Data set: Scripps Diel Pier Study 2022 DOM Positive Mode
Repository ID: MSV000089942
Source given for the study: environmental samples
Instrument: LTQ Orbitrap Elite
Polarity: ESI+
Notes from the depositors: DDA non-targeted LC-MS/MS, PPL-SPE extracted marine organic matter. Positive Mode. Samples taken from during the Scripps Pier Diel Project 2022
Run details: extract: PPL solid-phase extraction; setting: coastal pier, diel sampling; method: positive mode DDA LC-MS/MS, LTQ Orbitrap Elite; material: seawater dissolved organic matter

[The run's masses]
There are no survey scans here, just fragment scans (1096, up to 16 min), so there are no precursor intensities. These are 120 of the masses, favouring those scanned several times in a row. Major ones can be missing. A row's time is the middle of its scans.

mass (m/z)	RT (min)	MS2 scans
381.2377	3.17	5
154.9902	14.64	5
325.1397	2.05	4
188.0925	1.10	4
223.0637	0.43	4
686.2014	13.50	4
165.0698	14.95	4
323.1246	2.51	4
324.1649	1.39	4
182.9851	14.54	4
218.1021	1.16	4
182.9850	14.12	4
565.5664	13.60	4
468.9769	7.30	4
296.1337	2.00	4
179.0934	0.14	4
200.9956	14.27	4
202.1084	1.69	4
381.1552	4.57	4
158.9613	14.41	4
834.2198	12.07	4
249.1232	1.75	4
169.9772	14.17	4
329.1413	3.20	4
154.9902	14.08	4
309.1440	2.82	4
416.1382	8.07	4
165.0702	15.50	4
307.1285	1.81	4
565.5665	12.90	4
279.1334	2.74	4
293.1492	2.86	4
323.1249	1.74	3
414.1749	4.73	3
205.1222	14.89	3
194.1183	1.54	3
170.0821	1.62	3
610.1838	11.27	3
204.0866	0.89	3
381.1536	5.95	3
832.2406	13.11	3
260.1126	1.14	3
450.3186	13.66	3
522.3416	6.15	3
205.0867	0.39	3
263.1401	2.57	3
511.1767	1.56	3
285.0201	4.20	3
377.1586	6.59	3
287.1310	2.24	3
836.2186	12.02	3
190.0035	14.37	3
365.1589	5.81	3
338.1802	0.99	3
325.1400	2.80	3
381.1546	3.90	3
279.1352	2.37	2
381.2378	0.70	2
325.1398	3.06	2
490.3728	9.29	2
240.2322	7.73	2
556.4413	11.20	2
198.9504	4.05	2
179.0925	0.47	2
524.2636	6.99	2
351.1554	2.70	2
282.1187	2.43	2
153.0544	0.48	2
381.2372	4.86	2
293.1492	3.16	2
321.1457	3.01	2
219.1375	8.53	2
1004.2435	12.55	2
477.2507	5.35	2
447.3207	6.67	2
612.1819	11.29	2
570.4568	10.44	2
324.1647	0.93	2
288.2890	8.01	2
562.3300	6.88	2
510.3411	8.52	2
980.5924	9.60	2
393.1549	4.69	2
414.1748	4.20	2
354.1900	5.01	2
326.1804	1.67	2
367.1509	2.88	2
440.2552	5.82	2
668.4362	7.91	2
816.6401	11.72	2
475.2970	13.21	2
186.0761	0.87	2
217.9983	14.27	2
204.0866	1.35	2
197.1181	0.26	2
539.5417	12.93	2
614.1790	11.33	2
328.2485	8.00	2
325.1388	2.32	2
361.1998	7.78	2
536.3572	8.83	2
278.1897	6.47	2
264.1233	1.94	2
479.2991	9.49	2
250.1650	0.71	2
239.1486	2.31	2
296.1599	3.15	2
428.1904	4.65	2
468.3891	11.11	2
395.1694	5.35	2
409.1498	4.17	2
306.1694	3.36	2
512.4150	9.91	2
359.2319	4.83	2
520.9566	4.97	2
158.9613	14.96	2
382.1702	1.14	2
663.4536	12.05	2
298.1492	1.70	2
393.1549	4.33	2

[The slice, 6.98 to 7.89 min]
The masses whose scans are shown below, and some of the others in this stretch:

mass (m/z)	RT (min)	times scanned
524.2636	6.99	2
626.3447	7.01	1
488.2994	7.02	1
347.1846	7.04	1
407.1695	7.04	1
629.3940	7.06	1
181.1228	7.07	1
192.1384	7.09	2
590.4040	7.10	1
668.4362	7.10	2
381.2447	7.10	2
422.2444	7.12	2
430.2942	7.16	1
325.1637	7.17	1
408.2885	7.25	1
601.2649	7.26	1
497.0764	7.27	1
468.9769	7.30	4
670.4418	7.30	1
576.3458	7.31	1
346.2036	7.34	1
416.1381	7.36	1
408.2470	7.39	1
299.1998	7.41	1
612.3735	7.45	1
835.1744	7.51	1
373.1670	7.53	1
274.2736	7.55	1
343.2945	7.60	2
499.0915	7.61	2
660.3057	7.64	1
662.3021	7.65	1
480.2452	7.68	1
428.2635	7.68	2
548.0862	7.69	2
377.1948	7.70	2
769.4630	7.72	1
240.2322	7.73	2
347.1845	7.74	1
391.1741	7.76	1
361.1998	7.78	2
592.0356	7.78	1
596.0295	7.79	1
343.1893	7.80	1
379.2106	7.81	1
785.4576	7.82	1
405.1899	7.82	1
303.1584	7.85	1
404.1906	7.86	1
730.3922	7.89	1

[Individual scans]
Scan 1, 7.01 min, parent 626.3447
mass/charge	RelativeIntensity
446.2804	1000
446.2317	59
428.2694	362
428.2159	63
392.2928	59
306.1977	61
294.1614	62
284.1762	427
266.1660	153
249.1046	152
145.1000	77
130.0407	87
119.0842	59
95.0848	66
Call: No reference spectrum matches. No formula scored well. Precursor loses C6H12O6 to 446.2804. Small ions: 145.1000 C11H13+, 95.0848 C7H11+.

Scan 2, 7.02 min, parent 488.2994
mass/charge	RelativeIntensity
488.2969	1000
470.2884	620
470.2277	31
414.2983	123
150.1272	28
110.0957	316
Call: Composition C28H42NO6+; not identified further. Confidence 0.98.
Annotated peaks: 110.0957 C7H12N+; 150.1272 C10H16N+; 414.2983 C26H40NO3+ (loss of C2H2O3); 470.2884 C28H40NO5+ (loss of H2O); 488.2969 C28H42NO6+ (precursor)

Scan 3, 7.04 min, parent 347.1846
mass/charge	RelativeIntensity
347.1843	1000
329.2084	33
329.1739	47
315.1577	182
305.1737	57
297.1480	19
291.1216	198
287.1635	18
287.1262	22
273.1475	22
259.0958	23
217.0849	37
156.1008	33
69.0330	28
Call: Composition C20H27O5+; not identified further. Confidence 1.00.
Annotated peaks: 69.0330 C4H5O+; 217.0849 C13H13O3+ (loss of C7H14O2); 259.0958 C15H15O4+ (loss of C5H12O); 273.1475 C17H21O3+ (loss of C3H6O2); 287.1262 C17H19O4+ (loss of C3H8O); 287.1635 C18H23O3+ (loss of C2H4O2); 291.1216 C16H19O5+ (loss of C4H8); 297.1480 C19H21O3+; 305.1737 C18H25O4+ (loss of C2H2O); 315.1577 C19H23O4+ (loss of CH4O); 329.1739 C20H25O4+ (loss of H2O); 347.1843 C20H27O5+ (precursor)

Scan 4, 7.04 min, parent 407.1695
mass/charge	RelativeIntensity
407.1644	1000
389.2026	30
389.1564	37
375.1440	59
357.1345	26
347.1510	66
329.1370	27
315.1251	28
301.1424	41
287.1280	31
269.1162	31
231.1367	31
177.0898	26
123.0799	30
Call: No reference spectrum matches. No formula scored well. Precursor loses C6H8O6 to 231.1367. Small ions: 123.0799 C8H11O+.

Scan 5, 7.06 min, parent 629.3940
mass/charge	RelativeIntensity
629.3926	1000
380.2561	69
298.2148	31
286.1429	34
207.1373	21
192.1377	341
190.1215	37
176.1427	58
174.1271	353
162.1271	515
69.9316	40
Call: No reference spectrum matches. Ranked ion formulas (unconfirmed): C39H53N2O5+ 0.22. Small ions: 174.1271 C12H16N+, 162.1271 C11H16N+.

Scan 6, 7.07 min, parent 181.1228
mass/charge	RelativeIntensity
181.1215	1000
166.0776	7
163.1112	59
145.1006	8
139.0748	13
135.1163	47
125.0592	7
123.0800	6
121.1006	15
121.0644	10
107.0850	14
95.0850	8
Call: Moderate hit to Dihydroactinidiolide, CC1(C)CCCC2(C)OC(=O)C=C12; C11H16O2 as [M+H]+. The formula is firmer than the structure. (Organoheterocyclic compounds > Benzofurans).
Annotated peaks: 95.0850 C7H11+ (loss of C4H6O2); 107.0850 C8H11+ (loss of C3H6O2); 121.1006 C9H13+ (loss of C2H4O2); 123.0800 C8H11O+ (loss of C3H6O); 125.0592 C7H9O2+ (loss of C4H8); 135.1163 C10H15+ (loss of CH2O2); 139.0748 C8H11O2+ (loss of C3H6); 145.1006 C11H13+ (loss of 2 H2O); 163.1112 C11H15O+ (loss of H2O); 181.1215 C11H17O2+ (precursor)

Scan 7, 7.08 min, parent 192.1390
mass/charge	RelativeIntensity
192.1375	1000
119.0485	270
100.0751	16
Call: Composition C12H18NO+; not identified further. Confidence 1.00. Class: Benzene and substituted derivatives.
Annotated peaks: 100.0751 C5H10NO+ (loss of C7H8); 119.0485 C8H7O+ (loss of C4H11N); 192.1375 C12H18NO+ (precursor)

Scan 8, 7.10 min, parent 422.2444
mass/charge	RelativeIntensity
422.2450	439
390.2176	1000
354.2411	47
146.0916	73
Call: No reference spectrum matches. No formula scored well. Precursor loses CH4O to 390.2176. Small ions: 146.0916 C5H12N3O2+.

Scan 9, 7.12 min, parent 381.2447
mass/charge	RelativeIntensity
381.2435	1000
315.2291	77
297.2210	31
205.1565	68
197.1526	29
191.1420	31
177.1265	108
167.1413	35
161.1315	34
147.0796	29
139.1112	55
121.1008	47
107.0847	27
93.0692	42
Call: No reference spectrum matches. No formula scored well. Small ions: 161.1315 C12H17+, 139.1112 C9H15O+, 121.1008 C9H13+, 107.0847 C8H11+, 93.0692 C7H9+.

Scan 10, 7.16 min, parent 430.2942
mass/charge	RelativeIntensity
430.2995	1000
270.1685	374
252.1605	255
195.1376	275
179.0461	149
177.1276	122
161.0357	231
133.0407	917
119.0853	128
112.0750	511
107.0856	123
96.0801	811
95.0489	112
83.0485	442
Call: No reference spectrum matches. No formula scored well. Small ions: 119.0853 C9H11+, 112.0750 C6H10NO+, 107.0856 C8H11+, 96.0801 C6H10N+, 95.0489 C6H7O+.

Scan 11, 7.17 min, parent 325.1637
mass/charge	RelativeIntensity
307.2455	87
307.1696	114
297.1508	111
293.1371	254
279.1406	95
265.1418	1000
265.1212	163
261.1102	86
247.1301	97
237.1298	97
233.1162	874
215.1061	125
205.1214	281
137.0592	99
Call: Likely formula C17H24O6 ([M+H]+, ion C17H25O6+). Confidence 0.91.
Annotated peaks: 137.0592 C8H9O2+ (loss of C9H16O4); 205.1214 C13H17O2+ (loss of C4H8O4); 215.1061 C14H15O2+; 233.1162 C14H17O3+ (loss of C3H8O3); 261.1102 C15H17O4+; 265.1418 C15H21O4+ (loss of C2H4O2); 293.1371 C16H21O5+ (loss of CH4O)

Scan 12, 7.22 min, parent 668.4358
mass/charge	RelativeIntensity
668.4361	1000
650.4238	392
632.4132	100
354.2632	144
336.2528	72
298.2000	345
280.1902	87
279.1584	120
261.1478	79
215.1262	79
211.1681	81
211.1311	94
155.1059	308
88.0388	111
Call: Composition C36H62NO10+; not identified further. Confidence 0.93.
Annotated peaks: 88.0388 C3H6NO2+; 155.1059 C9H15O2+; 211.1311 C12H19O3+; 211.1681 C13H23O2+; 215.1262 C11H19O4+; 261.1478 C16H21O3+; 279.1584 C16H23O4+; 280.1902 C16H26NO3+; 298.2000 C16H28NO4+; 336.2528 C20H34NO3+; 354.2632 C20H36NO4+; 632.4132 C36H58NO8+ (loss of 2 H2O); 650.4238 C36H60NO9+ (loss of H2O); 668.4361 C36H62NO10+ (precursor)

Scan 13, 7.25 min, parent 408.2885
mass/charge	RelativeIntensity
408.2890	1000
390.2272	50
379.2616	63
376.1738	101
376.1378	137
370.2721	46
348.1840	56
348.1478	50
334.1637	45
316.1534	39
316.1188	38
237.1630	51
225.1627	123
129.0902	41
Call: Best ion formula, uncertain: C27H38NO2+.

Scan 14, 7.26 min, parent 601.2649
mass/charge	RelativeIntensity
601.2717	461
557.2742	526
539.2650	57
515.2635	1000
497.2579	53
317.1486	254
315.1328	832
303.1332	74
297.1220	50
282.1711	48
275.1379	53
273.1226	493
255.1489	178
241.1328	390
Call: Likely formula C33H36N4O7 ([M+H]+, ion C33H37N4O7+). Confidence 0.97. Class: Tetrapyrroles and derivatives.
Annotated peaks: 241.1328 C15H17N2O+; 255.1489 C16H19N2O+; 273.1226 C15H17N2O3+; 275.1379 C15H19N2O3+; 297.1220 C17H17N2O3+; 303.1332 C16H19N2O4+; 315.1328 C17H19N2O4+; 317.1486 C17H21N2O4+; 515.2635 C30H35N4O4+ (loss of C3H2O3); 539.2650 C32H35N4O4+ (loss of CH2O3); 557.2742 C32H37N4O5+ (loss of CO2)

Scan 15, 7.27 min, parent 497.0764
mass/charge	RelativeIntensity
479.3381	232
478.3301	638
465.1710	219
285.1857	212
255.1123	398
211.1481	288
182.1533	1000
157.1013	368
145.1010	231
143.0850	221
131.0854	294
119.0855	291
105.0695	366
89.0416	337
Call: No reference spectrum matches. No formula scored well. Small ions: 145.1010 C11H13+, 143.0850 C11H11+, 131.0854 C10H11+, 119.0855 C9H11+, 105.0695 C8H9+.

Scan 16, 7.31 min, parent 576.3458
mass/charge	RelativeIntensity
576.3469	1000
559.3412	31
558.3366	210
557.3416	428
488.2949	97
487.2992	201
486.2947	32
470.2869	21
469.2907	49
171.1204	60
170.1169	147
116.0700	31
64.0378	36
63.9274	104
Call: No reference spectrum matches. No formula scored well. Small ions: 170.1169 C9H16NO2+, 116.0700 C5H10NO2+.

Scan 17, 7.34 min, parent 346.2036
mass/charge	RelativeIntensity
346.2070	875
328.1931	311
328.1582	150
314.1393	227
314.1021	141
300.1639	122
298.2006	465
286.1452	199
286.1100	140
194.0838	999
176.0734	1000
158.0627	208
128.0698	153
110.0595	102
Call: Best ion formula, uncertain: C17H32NO4S+. A better scan would help confirm this. Confidence 0.84.
Annotated peaks: 110.0595 C6H8NO+; 128.0698 C6H10NO2+; 158.0627 C7H12NOS+ (loss of C10H20O3); 176.0734 C7H14NO2S+ (loss of C10H18O2); 194.0838 C7H16NO3S+ (loss of C10H16O); 286.1452 C14H24NO3S+ (loss of C3H8O); 298.2006 C16H28NO4+ (loss of CH4S); 328.1931 C17H30NO3S+ (loss of H2O); 346.2070 C17H32NO4S+ (precursor)

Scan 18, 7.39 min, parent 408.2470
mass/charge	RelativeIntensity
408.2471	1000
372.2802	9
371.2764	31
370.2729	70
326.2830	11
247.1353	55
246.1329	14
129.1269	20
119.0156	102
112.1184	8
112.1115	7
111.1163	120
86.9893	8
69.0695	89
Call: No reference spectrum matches. No formula scored well. Small ions: 129.1269 C8H17O+, 112.1115 C7H14N+, 111.1163 C8H15+, 69.0695 C5H9+.

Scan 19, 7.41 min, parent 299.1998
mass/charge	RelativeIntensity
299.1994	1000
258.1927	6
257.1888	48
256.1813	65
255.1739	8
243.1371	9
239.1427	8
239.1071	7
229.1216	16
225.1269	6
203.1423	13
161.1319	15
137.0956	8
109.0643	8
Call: Composition C20H27O2+; not identified further. Confidence 0.99.
Annotated peaks: 109.0643 C7H9O+ (loss of C13H18O); 137.0956 C9H13O+ (loss of C11H14O); 161.1319 C12H17+ (loss of C8H10O2); 203.1423 C14H19O+ (loss of C6H8O); 225.1269 C16H17O+ (loss of C4H10O); 229.1216 C15H17O2+ (loss of C5H10); 239.1427 C17H19O+ (loss of C3H8O); 243.1371 C16H19O2+ (loss of C4H8); 255.1739 C18H23O+ (loss of C2H4O); 256.1813 C18H24O+•; 257.1888 C18H25O+ (loss of C2H2O); 299.1994 C20H27O2+ (precursor)

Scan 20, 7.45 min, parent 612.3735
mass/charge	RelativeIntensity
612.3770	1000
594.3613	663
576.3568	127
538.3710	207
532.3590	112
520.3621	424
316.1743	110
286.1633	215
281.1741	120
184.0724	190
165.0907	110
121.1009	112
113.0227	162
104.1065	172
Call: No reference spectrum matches. Ranked ion formulas (unconfirmed): C32H54NO10+ 0.89. Under C32H54NO10+: assigned product ions: 594.3613 C32H52NO9+, 538.3710 C30H52NO7+, 520.3621 C30H50NO6+, 316.1743 C15H26NO6+, 286.1633 C14H24NO5+, 281.1741 C16H25O4+, 165.0907 C10H13O2+, 121.1009 C9H13+, 113.0227 C5H5O3+, 104.1065 C5H14NO+. Precursor loses H2O to 594.3613, C2H2O3 to 538.3710.

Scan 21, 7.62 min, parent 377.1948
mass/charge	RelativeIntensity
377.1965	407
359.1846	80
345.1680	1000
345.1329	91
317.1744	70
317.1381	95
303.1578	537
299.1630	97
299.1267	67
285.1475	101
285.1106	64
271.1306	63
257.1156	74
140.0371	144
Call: Likely formula C21H28O6 ([M+H]+, ion C21H29O6+). Confidence 0.97.
Annotated peaks: 257.1156 C16H17O3+ (loss of C5H12O3); 271.1306 C17H19O3+ (loss of C4H10O3); 285.1475 C18H21O3+ (loss of C3H8O3); 299.1267 C18H19O4+; 299.1630 C19H23O3+ (loss of C2H6O3); 303.1578 C18H23O4+ (loss of C3H6O2); 317.1381 C18H21O5+ (loss of C3H8O); 317.1744 C19H25O4+ (loss of C2H4O2); 345.1680 C20H25O5+ (loss of CH4O); 359.1846 C21H27O5+ (loss of H2O); 377.1965 C21H29O6+ (precursor)

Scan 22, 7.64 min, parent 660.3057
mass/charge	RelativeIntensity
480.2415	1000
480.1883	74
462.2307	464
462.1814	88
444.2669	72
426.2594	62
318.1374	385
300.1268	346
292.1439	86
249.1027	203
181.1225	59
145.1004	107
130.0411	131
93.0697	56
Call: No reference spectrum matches. No formula scored well. Precursor loses C6H12O6 to 480.2415. Small ions: 145.1004 C11H13+, 93.0697 C7H9+.

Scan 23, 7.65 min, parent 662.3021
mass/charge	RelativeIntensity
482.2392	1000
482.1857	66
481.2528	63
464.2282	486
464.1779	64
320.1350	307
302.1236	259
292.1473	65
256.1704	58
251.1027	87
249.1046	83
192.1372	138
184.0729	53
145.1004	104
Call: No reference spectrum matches. Ranked ion formulas (unconfirmed): C34H45N3NaO9+ 0.19. Precursor loses C6H12O6 to 482.2392. Small ions: 145.1004 C11H13+.

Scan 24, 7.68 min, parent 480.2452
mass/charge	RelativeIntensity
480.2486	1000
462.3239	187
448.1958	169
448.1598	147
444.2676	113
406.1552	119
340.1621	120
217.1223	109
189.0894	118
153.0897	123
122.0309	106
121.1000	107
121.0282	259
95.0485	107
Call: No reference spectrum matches. No formula scored well. Precursor loses HCl to 444.2676. Small ions: 121.1000 C9H13+, 95.0485 C6H7O+.

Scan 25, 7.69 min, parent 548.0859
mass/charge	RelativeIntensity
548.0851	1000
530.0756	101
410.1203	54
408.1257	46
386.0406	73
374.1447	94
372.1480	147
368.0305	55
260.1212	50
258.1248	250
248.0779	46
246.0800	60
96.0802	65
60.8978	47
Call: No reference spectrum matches. No formula scored well. Precursor loses H2O to 530.0756. Small ions: 96.0802 C6H10N+.

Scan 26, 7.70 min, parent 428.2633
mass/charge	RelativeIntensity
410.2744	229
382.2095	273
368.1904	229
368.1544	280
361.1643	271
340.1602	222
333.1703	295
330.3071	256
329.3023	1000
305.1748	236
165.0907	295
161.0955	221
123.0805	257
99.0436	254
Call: Best ion formula, uncertain: C22H38NO7+. A better scan would help confirm this.

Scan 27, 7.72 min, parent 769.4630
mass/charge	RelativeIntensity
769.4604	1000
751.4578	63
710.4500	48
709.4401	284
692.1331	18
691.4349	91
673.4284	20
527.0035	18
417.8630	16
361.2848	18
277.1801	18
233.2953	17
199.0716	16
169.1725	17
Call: Best ion formula, uncertain: C46H66NaO8+. A better scan would help confirm this. Confidence 0.78.
Annotated peaks: 199.0716 C11H12NaO2+; 691.4349 C46H59O5+; 709.4401 C44H62NaO6+ (loss of C2H4O2); 769.4604 C46H66NaO8+ (precursor)

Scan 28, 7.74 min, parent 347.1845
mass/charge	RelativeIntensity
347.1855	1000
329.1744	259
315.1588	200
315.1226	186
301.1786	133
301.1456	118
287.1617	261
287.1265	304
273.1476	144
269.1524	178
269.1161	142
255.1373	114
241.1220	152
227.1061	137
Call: Composition C20H27O5+; not identified further. Confidence 1.00.
Annotated peaks: 227.1061 C15H15O2+ (loss of C5H12O3); 241.1220 C16H17O2+ (loss of C4H10O3); 255.1373 C17H19O2+ (loss of C3H8O3); 269.1161 C17H17O3+; 269.1524 C18H21O2+ (loss of C2H6O3); 273.1476 C17H21O3+ (loss of C3H6O2); 287.1265 C17H19O4+ (loss of C3H8O); 287.1617 C18H23O3+ (loss of C2H4O2); 301.1786 C19H25O3+ (loss of CH2O2); 315.1588 C19H23O4+ (loss of CH4O); 329.1744 C20H25O4+ (loss of H2O); 347.1855 C20H27O5+ (precursor)

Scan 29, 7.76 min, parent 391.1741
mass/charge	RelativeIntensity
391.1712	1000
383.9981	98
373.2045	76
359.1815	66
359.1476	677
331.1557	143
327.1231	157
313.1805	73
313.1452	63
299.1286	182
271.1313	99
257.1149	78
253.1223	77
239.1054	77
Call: Likely formula C21H26O7 ([M+H]+, ion C21H27O7+). Confidence 0.93.
Annotated peaks: 239.1054 C16H15O2+ (loss of C5H12O5); 253.1223 C17H17O2+ (loss of C4H10O5); 271.1313 C17H19O3+ (loss of C4H8O4); 359.1476 C20H23O6+ (loss of CH4O); 391.1712 C21H27O7+ (precursor)

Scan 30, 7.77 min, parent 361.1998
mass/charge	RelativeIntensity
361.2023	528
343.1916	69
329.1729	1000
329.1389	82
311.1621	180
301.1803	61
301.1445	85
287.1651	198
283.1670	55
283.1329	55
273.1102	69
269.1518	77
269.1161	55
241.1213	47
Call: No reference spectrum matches. Ranked ion formulas (unconfirmed): C21H29O5+ 0.92. Top candidate: [M+H]+ of C21H28O5. Under C21H29O5+: peaks explained: 329.1729 C20H25O4+, 311.1621 C20H23O3+, 283.1670 C19H23O2+, 283.1329 C18H19O3+, 273.1102 C16H17O4+, 269.1518 C18H21O2+, 241.1213 C16H17O2+. Precursor loses CH4O to 329.1729.

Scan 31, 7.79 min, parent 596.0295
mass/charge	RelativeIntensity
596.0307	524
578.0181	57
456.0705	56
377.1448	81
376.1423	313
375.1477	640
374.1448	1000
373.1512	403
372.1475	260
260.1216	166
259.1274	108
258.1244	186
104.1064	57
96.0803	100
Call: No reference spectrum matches. No formula scored well. Small ions: 104.1064 C5H14NO+, 96.0803 C6H10N+.

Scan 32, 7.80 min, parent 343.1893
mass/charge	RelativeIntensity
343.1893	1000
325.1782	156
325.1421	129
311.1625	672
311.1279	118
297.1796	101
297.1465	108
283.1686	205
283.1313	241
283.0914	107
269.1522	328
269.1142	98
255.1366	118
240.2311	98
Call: Composition C21H27O4+; not identified further. Confidence 1.00.
Annotated peaks: 255.1366 C17H19O2+ (loss of C4H8O2); 269.1522 C18H21O2+ (loss of C3H6O2); 283.1313 C18H19O3+ (loss of C3H8O); 283.1686 C19H23O2+ (loss of C2H4O2); 297.1465 C19H21O3+ (loss of C2H6O); 311.1625 C20H23O3+ (loss of CH4O); 325.1782 C21H25O3+ (loss of H2O); 343.1893 C21H27O4+ (precursor)

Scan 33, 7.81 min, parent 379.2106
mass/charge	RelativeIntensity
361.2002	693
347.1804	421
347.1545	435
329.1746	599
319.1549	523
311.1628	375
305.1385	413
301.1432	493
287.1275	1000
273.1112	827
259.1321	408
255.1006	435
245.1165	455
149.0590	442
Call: Likely formula C21H30O6 ([M+H]+, ion C21H31O6+). Confidence 0.77.
Annotated peaks: 149.0590 C9H9O2+; 245.1165 C15H17O3+ (loss of C6H14O3); 259.1321 C16H19O3+ (loss of C5H12O3); 301.1432 C18H21O4+; 311.1628 C20H23O3+; 329.1746 C20H25O4+; 361.2002 C21H29O5+ (loss of H2O)

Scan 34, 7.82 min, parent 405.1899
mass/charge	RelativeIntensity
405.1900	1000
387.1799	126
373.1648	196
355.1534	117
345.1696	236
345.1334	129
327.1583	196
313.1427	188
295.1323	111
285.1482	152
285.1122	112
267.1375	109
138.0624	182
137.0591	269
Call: Likely formula C22H28O7 ([M+H]+, ion C22H29O7+). Confidence 0.88.
Annotated peaks: 137.0591 C8H9O2+; 267.1375 C18H19O2+ (loss of C4H10O5); 285.1122 C17H17O4+ (loss of C5H12O3); 285.1482 C18H21O3+ (loss of C4H8O4); 295.1323 C19H19O3+; 313.1427 C19H21O4+ (loss of C3H8O3); 327.1583 C20H23O4+ (loss of C2H6O3); 345.1334 C19H21O6+ (loss of C3H8O); 345.1696 C20H25O5+ (loss of C2H4O2); 355.1534 C21H23O5+; 387.1799 C22H27O6+ (loss of H2O); 405.1900 C22H29O7+ (precursor)

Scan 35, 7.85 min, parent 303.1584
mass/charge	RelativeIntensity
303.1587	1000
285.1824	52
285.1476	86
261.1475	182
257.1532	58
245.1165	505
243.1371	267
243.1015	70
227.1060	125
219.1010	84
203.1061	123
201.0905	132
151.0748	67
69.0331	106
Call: Composition C18H23O4+; not identified further. Confidence 1.00.
Annotated peaks: 69.0331 C4H5O+; 151.0748 C9H11O2+ (loss of C9H12O2); 201.0905 C13H13O2+ (loss of C5H10O2); 203.1061 C13H15O2+ (loss of C5H8O2); 219.1010 C13H15O3+ (loss of C5H8O); 227.1060 C15H15O2+ (loss of C3H8O2); 243.1015 C15H15O3+ (loss of C3H8O); 243.1371 C16H19O2+ (loss of C2H4O2); 245.1165 C15H17O3+ (loss of C3H6O); 257.1532 C17H21O2+ (loss of CH2O2); 261.1475 C16H21O3+ (loss of C2H2O); 285.1476 C18H21O3+ (loss of H2O); 303.1587 C18H23O4+ (precursor)

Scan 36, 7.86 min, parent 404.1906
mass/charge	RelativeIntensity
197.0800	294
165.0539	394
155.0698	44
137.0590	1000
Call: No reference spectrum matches. Ranked ion formulas (unconfirmed): C18H30NO9+ 0.82. Top candidate: [M+NH4]+ of C18H26O9. Under C18H30NO9+: assigned product ions: 197.0800 C10H13O4+, 165.0539 C9H9O3+, 155.0698 C8H11O3+, 137.0590 C8H9O2+.

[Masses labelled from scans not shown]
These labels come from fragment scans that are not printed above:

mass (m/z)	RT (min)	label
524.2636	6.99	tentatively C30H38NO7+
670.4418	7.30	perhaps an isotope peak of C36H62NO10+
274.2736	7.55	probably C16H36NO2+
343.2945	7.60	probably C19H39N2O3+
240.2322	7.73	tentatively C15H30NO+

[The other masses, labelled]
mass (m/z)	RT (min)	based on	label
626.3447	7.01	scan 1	unknown
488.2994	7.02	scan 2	C28H42NO6+
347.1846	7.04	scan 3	C20H27O5+
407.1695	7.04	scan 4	unknown
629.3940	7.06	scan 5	unknown
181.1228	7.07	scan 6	tentatively Dihydroactinidiolide or an isomer, C11H16O2 [M+H]+
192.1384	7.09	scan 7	C12H18NO+
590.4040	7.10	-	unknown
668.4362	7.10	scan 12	C36H62NO10+
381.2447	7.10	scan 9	unknown
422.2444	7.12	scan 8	unknown
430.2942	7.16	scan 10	unknown
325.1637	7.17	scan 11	probably C17H24O6 [M+H]+
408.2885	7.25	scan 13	tentatively C27H38NO2+
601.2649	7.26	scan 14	probably C33H36N4O7 [M+H]+
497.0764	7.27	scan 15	unknown
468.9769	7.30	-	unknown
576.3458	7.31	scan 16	unknown
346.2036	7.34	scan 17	tentatively C17H32NO4S+
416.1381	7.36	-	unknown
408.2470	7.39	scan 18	unknown
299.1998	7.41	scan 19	C20H27O2+
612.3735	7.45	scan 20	unknown
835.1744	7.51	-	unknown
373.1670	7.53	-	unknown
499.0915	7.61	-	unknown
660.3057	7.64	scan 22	unknown
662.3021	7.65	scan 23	unknown
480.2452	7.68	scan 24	unknown
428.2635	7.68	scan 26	tentatively C22H38NO7+
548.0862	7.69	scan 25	unknown
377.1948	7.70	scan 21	probably C21H28O6 [M+H]+
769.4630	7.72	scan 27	tentatively C46H66NaO8+
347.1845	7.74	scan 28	C20H27O5+
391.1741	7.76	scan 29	probably C21H26O7 [M+H]+
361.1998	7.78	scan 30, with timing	probably [M+H-H2O]+ of the molecule that gives 379.2106 (C21H30O6)
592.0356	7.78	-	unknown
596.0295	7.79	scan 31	unknown
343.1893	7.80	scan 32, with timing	probably [M+H-2H2O]+ of the molecule that gives 379.2106 (C21H30O6)
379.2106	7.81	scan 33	probably C21H30O6 [M+H]+
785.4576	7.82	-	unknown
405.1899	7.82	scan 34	probably C22H28O7 [M+H]+
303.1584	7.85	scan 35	C18H23O4+
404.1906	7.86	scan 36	unknown
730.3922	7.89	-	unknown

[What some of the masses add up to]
- At 7.81 min, 3 masses probably come from one molecule, C21H30O6: 379.2106 [M+H]+, 361.1998 [M+H-H2O]+ and 343.1893 [M+H-2H2O]+.